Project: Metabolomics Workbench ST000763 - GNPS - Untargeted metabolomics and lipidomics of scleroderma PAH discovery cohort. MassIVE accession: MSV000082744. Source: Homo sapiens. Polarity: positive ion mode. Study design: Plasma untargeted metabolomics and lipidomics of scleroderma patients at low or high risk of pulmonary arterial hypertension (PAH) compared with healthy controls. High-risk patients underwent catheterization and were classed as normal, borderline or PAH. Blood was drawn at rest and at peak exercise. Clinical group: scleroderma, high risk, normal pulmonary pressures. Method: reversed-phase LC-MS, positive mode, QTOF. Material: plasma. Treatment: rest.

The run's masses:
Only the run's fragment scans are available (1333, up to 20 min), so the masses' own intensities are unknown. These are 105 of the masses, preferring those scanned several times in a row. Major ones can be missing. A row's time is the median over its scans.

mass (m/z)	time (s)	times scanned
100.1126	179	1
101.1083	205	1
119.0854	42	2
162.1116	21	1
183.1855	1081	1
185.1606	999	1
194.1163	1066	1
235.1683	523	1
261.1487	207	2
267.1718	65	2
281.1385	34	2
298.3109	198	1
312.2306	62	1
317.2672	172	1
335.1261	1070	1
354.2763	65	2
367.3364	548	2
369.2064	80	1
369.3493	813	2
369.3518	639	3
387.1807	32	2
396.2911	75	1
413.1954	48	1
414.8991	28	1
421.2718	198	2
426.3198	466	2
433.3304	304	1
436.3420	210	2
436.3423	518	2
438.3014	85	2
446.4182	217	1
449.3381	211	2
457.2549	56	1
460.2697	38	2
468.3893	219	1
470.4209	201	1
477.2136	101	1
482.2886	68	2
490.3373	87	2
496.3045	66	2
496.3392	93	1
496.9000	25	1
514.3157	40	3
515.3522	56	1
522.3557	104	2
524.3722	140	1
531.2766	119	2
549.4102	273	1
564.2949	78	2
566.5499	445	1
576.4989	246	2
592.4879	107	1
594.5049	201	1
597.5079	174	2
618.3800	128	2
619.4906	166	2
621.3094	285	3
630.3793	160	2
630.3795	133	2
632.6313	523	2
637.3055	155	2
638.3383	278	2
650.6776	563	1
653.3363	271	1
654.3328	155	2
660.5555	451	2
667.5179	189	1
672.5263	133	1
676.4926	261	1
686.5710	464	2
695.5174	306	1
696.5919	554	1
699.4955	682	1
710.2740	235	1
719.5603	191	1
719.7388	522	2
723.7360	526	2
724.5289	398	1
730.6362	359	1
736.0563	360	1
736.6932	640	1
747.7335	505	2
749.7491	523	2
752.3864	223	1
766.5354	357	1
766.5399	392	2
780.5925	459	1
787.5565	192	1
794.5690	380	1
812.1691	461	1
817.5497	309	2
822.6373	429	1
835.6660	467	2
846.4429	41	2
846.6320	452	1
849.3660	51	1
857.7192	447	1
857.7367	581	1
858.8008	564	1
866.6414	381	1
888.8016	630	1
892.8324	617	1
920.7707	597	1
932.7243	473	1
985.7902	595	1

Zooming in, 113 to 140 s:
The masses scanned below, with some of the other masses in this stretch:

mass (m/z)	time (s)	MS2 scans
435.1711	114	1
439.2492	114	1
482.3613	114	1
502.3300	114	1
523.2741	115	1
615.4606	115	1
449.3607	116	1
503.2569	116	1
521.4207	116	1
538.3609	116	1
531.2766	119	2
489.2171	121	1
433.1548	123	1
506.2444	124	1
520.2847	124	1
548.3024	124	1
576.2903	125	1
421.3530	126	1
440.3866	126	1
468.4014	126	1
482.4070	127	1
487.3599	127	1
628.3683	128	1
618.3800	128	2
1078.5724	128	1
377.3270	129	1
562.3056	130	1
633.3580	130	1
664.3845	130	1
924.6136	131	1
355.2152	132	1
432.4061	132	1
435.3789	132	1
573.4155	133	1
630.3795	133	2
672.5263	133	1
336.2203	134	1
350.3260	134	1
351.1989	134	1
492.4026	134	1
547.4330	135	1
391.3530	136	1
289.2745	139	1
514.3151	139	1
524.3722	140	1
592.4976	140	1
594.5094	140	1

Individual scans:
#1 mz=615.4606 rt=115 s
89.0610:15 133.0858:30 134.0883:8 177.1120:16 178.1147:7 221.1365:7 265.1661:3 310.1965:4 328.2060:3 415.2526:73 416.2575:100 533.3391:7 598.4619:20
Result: The ion is C36H64NaO6+. Another ion of the same compound would help confirm this.

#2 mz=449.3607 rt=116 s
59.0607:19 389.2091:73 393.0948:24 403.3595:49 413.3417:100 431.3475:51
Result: Mass differences fit 2 H2O to 413.3417. Tentative composition C28H49O4+. Another ion of the same compound would help confirm this.

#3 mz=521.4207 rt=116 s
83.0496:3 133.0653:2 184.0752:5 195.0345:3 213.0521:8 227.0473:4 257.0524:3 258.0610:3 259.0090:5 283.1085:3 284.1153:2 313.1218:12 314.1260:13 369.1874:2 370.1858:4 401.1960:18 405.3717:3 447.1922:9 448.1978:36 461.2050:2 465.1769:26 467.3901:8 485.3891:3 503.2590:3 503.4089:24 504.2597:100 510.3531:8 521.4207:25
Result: Mass differences fit H2O to 503.4089. Fragments: 503.4089 C32H55O4+, 467.3901 C32H51O2+. Tentative composition C32H57O5+. Some main peaks are unassigned, so the spectrum may be mixed.

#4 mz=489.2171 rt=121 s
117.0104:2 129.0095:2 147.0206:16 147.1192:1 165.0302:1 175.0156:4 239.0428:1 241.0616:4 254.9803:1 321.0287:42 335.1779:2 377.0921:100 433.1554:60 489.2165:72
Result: Mass differences fit C4H8 to 433.1554. Tentative composition C23H39O7P2+. Another ion of the same compound would help confirm this. Estimated probability 0.77.

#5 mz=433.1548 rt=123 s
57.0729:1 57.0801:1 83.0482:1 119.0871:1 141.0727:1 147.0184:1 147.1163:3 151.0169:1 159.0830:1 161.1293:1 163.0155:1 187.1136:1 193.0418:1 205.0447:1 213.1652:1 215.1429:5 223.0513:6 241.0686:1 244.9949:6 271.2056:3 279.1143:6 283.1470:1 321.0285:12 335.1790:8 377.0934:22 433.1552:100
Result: Mass differences fit C4H8 to 377.0934, H3PO4 to 335.1790. Formula: undetermined. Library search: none.

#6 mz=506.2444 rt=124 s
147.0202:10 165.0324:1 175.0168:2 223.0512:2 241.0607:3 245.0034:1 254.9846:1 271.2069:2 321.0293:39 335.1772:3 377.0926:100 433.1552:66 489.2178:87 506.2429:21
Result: Mass differences fit NH3 to 489.2178. C23H42NO7P2+; most likely C23H38O7P2 as [M+NH4]+. No structure assigned. Estimated probability 0.81.
Possible structures for C23H38O7P2 [M+NH4]+ (probability):
  CC(C)(C)c1cc(C(C)(C)C)c(OP2OCC3(CO2)COP(=O)(O)OC3)c(C(C)(C)C)c1 (in silico) 0.18
  none of these 0.82

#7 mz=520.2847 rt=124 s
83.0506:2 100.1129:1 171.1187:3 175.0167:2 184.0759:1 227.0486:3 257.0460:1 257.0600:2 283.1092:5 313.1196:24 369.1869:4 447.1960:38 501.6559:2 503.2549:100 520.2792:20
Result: Formula: undetermined. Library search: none.

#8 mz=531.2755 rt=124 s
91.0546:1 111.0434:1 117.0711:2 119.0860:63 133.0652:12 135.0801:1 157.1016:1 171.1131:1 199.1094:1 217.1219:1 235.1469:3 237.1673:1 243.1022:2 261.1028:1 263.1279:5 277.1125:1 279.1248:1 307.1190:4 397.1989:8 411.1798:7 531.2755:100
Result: Tentative composition C33H39O6+. Another ion of the same compound would help confirm this. Estimated probability 0.87.

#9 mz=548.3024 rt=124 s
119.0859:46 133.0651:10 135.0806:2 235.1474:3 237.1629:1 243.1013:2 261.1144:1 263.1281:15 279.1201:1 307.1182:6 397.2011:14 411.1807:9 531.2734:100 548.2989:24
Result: Fragment formulas: 531.2734 C33H39O6+, 397.2011 C24H29O5+, 263.1281 C15H19O4+, 119.0859 C9H11+. C33H42NO6+; most likely C33H38O6 as [M+NH4]+. No structure assigned. Estimated probability 0.90.

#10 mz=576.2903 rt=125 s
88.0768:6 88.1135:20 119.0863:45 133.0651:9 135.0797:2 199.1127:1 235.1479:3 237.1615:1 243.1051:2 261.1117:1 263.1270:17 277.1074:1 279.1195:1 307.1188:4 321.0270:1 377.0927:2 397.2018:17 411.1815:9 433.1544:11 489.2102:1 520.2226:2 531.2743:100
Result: By mass alone: 119.0863 C9H11+, 88.0768 C4H10NO+. Formula: undetermined. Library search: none.

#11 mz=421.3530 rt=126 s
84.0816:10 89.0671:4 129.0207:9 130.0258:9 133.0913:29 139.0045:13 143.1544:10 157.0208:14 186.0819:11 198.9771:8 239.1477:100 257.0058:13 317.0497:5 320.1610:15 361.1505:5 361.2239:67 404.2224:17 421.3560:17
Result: By mass alone: 143.1544 C8H19N2+, 84.0816 C5H10N+. Formula: undetermined. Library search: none.

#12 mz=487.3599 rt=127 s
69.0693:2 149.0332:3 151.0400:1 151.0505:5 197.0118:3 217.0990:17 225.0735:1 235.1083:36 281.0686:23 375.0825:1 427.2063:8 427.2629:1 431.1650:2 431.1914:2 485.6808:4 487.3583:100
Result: The ion is C25H52NaO7+. Another ion of the same compound would help confirm this.

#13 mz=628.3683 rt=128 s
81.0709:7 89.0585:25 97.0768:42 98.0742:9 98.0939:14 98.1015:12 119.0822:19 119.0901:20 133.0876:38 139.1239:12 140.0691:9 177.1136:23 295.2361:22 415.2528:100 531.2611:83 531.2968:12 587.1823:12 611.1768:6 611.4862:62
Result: By mass alone: 139.1239 C8H15N2+, 97.0768 C5H9N2+, 81.0709 C6H9+. Formula: undetermined. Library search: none.

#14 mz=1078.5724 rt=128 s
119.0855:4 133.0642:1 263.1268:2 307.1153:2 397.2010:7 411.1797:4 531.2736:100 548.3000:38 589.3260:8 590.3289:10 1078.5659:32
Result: Appears at about the same time as scan 9, and together they fit one molecule, C33H38O6, as [M+NH4]+ there and [2M+NH4]+ here. The ion is then C66H80NO12+.

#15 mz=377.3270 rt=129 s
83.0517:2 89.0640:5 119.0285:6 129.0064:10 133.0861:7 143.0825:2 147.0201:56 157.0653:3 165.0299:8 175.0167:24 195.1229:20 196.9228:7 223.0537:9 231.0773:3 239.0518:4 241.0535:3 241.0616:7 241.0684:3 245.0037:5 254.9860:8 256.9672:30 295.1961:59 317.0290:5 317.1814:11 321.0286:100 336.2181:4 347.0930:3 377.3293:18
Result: Tentative composition C21H45O5+.

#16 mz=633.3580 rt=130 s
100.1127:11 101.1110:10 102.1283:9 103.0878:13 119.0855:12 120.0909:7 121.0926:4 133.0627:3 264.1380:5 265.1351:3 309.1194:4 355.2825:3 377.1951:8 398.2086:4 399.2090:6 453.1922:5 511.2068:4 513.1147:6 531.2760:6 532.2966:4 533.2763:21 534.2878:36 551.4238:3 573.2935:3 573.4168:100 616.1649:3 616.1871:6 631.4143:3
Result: By mass alone: 119.0855 C9H11+, 103.0878 C4H11N2O+, 102.1283 C6H16N+, 100.1127 C6H14N+. Formula: undetermined. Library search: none.

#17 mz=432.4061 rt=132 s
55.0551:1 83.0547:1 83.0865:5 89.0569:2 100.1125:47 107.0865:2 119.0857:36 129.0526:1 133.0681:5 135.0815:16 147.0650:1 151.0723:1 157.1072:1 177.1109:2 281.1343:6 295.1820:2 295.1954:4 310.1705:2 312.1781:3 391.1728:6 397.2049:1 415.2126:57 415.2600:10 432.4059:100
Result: Tentative composition C25H54NO4+. Estimated probability 0.58.

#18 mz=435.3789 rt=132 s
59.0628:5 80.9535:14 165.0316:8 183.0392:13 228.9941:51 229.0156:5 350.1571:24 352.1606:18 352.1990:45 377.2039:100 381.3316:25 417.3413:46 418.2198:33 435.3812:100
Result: The ion is C23H51N2O5+. Another ion of the same compound would help confirm this.

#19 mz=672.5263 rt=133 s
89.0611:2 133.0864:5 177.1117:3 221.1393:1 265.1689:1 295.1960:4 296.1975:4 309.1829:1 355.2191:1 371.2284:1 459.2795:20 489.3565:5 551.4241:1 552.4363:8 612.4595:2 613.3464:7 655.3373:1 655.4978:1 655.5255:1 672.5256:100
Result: Assigned ions: 459.2795 C20H43O11+, 133.0864 C6H13O3+. C34H74NO11+; most likely C34H70O11 as [M+NH4]+. No structure assigned. Estimated probability 0.85.
Possible structures for C34H70O11 [M+NH4]+ (probability):
  CCCCCCCCCCCCCCOCCOCCOCCOCCOCCOCCOCCOCCOCCOCCO 0.35
  CCCCCCCCCCCCC(C)OCCOCCOCCOCCOCCOCCOCCOCCOCCOCCO (in silico) 0.05
  none of these 0.60

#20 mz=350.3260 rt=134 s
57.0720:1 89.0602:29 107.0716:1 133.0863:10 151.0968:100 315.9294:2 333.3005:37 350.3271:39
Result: Mass differences fit NH3 to 333.3005. [M+NH4]+ of C19H40O4; a weak lead is 2-[2-(2-tridecoxyethoxy)ethoxy]ethanol, CCCCCCCCCCCCCOCCOCCOCCO or something close to it. Estimated probability 0.51.

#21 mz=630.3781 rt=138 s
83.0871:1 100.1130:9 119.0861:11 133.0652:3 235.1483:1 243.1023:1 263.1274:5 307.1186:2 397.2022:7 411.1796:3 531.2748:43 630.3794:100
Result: By mass alone: 119.0861 C9H11+, 100.1130 C6H14N+. Ranked ion formulas (unconfirmed): C32H57NO9P+ 0.22; C39H52NO6+ 0.14. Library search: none.

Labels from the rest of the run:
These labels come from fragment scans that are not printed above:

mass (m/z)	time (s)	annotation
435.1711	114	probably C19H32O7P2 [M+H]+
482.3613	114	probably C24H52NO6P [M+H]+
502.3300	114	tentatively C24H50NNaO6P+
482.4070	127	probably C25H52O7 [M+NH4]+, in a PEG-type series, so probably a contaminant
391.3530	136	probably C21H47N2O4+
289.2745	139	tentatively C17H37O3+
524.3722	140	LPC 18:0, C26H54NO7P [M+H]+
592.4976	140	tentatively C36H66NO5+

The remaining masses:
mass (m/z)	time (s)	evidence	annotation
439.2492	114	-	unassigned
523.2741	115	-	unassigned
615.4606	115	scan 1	probably C36H64NaO6+
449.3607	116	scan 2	tentatively C28H49O4+
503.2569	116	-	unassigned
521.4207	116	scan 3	tentatively C32H57O5+ (the spectrum may be mixed)
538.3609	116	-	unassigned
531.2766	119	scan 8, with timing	probably [M+H]+ of the molecule that gives 548.3024 (C33H38O6)
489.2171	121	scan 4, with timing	probably [M+H]+ of the molecule that gives 506.2444 (C23H38O7P2)
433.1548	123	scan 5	unassigned
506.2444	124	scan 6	probably C23H38O7P2 [M+NH4]+
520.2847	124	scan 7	unassigned
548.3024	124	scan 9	probably C33H38O6 [M+NH4]+
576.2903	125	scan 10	unassigned
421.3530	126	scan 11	unassigned
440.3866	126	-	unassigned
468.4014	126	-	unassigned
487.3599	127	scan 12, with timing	probably [M+Na]+ of the molecule that gives 482.4070 (C25H52O7), in a PEG-type series, so probably a contaminant
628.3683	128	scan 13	unassigned
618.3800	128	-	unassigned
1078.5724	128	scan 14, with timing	probably [2M+NH4]+ of the molecule that gives 548.3024 (C33H38O6)
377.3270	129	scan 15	tentatively C21H45O5+
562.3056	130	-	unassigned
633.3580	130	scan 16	unassigned
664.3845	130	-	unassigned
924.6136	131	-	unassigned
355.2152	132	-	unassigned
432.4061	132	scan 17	tentatively C25H54NO4+
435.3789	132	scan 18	probably C23H51N2O5+
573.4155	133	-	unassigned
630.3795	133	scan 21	unassigned
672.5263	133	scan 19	probably C34H70O11 [M+NH4]+
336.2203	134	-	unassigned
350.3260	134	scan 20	tentatively 2-[2-(2-tridecoxyethoxy)ethoxy]ethanol or an isomer, C19H40O4 [M+NH4]+, usually a lab contaminant
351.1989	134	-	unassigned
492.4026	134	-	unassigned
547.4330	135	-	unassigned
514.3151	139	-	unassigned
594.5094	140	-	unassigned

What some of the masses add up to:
- At 124 s, 2 masses probably come from one molecule, C23H38O7P2: 506.2444 [M+NH4]+ and 489.2171 [M+H]+.
- At 124 s, 3 masses probably come from one molecule, C33H38O6: 548.3024 [M+NH4]+, 531.2766 [M+H]+ and 1078.5724 [2M+NH4]+.
- At 127 s, 2 masses probably come from one molecule, C25H52O7, in a PEG-type series, so probably a contaminant: 482.4070 [M+NH4]+ and 487.3599 [M+Na]+.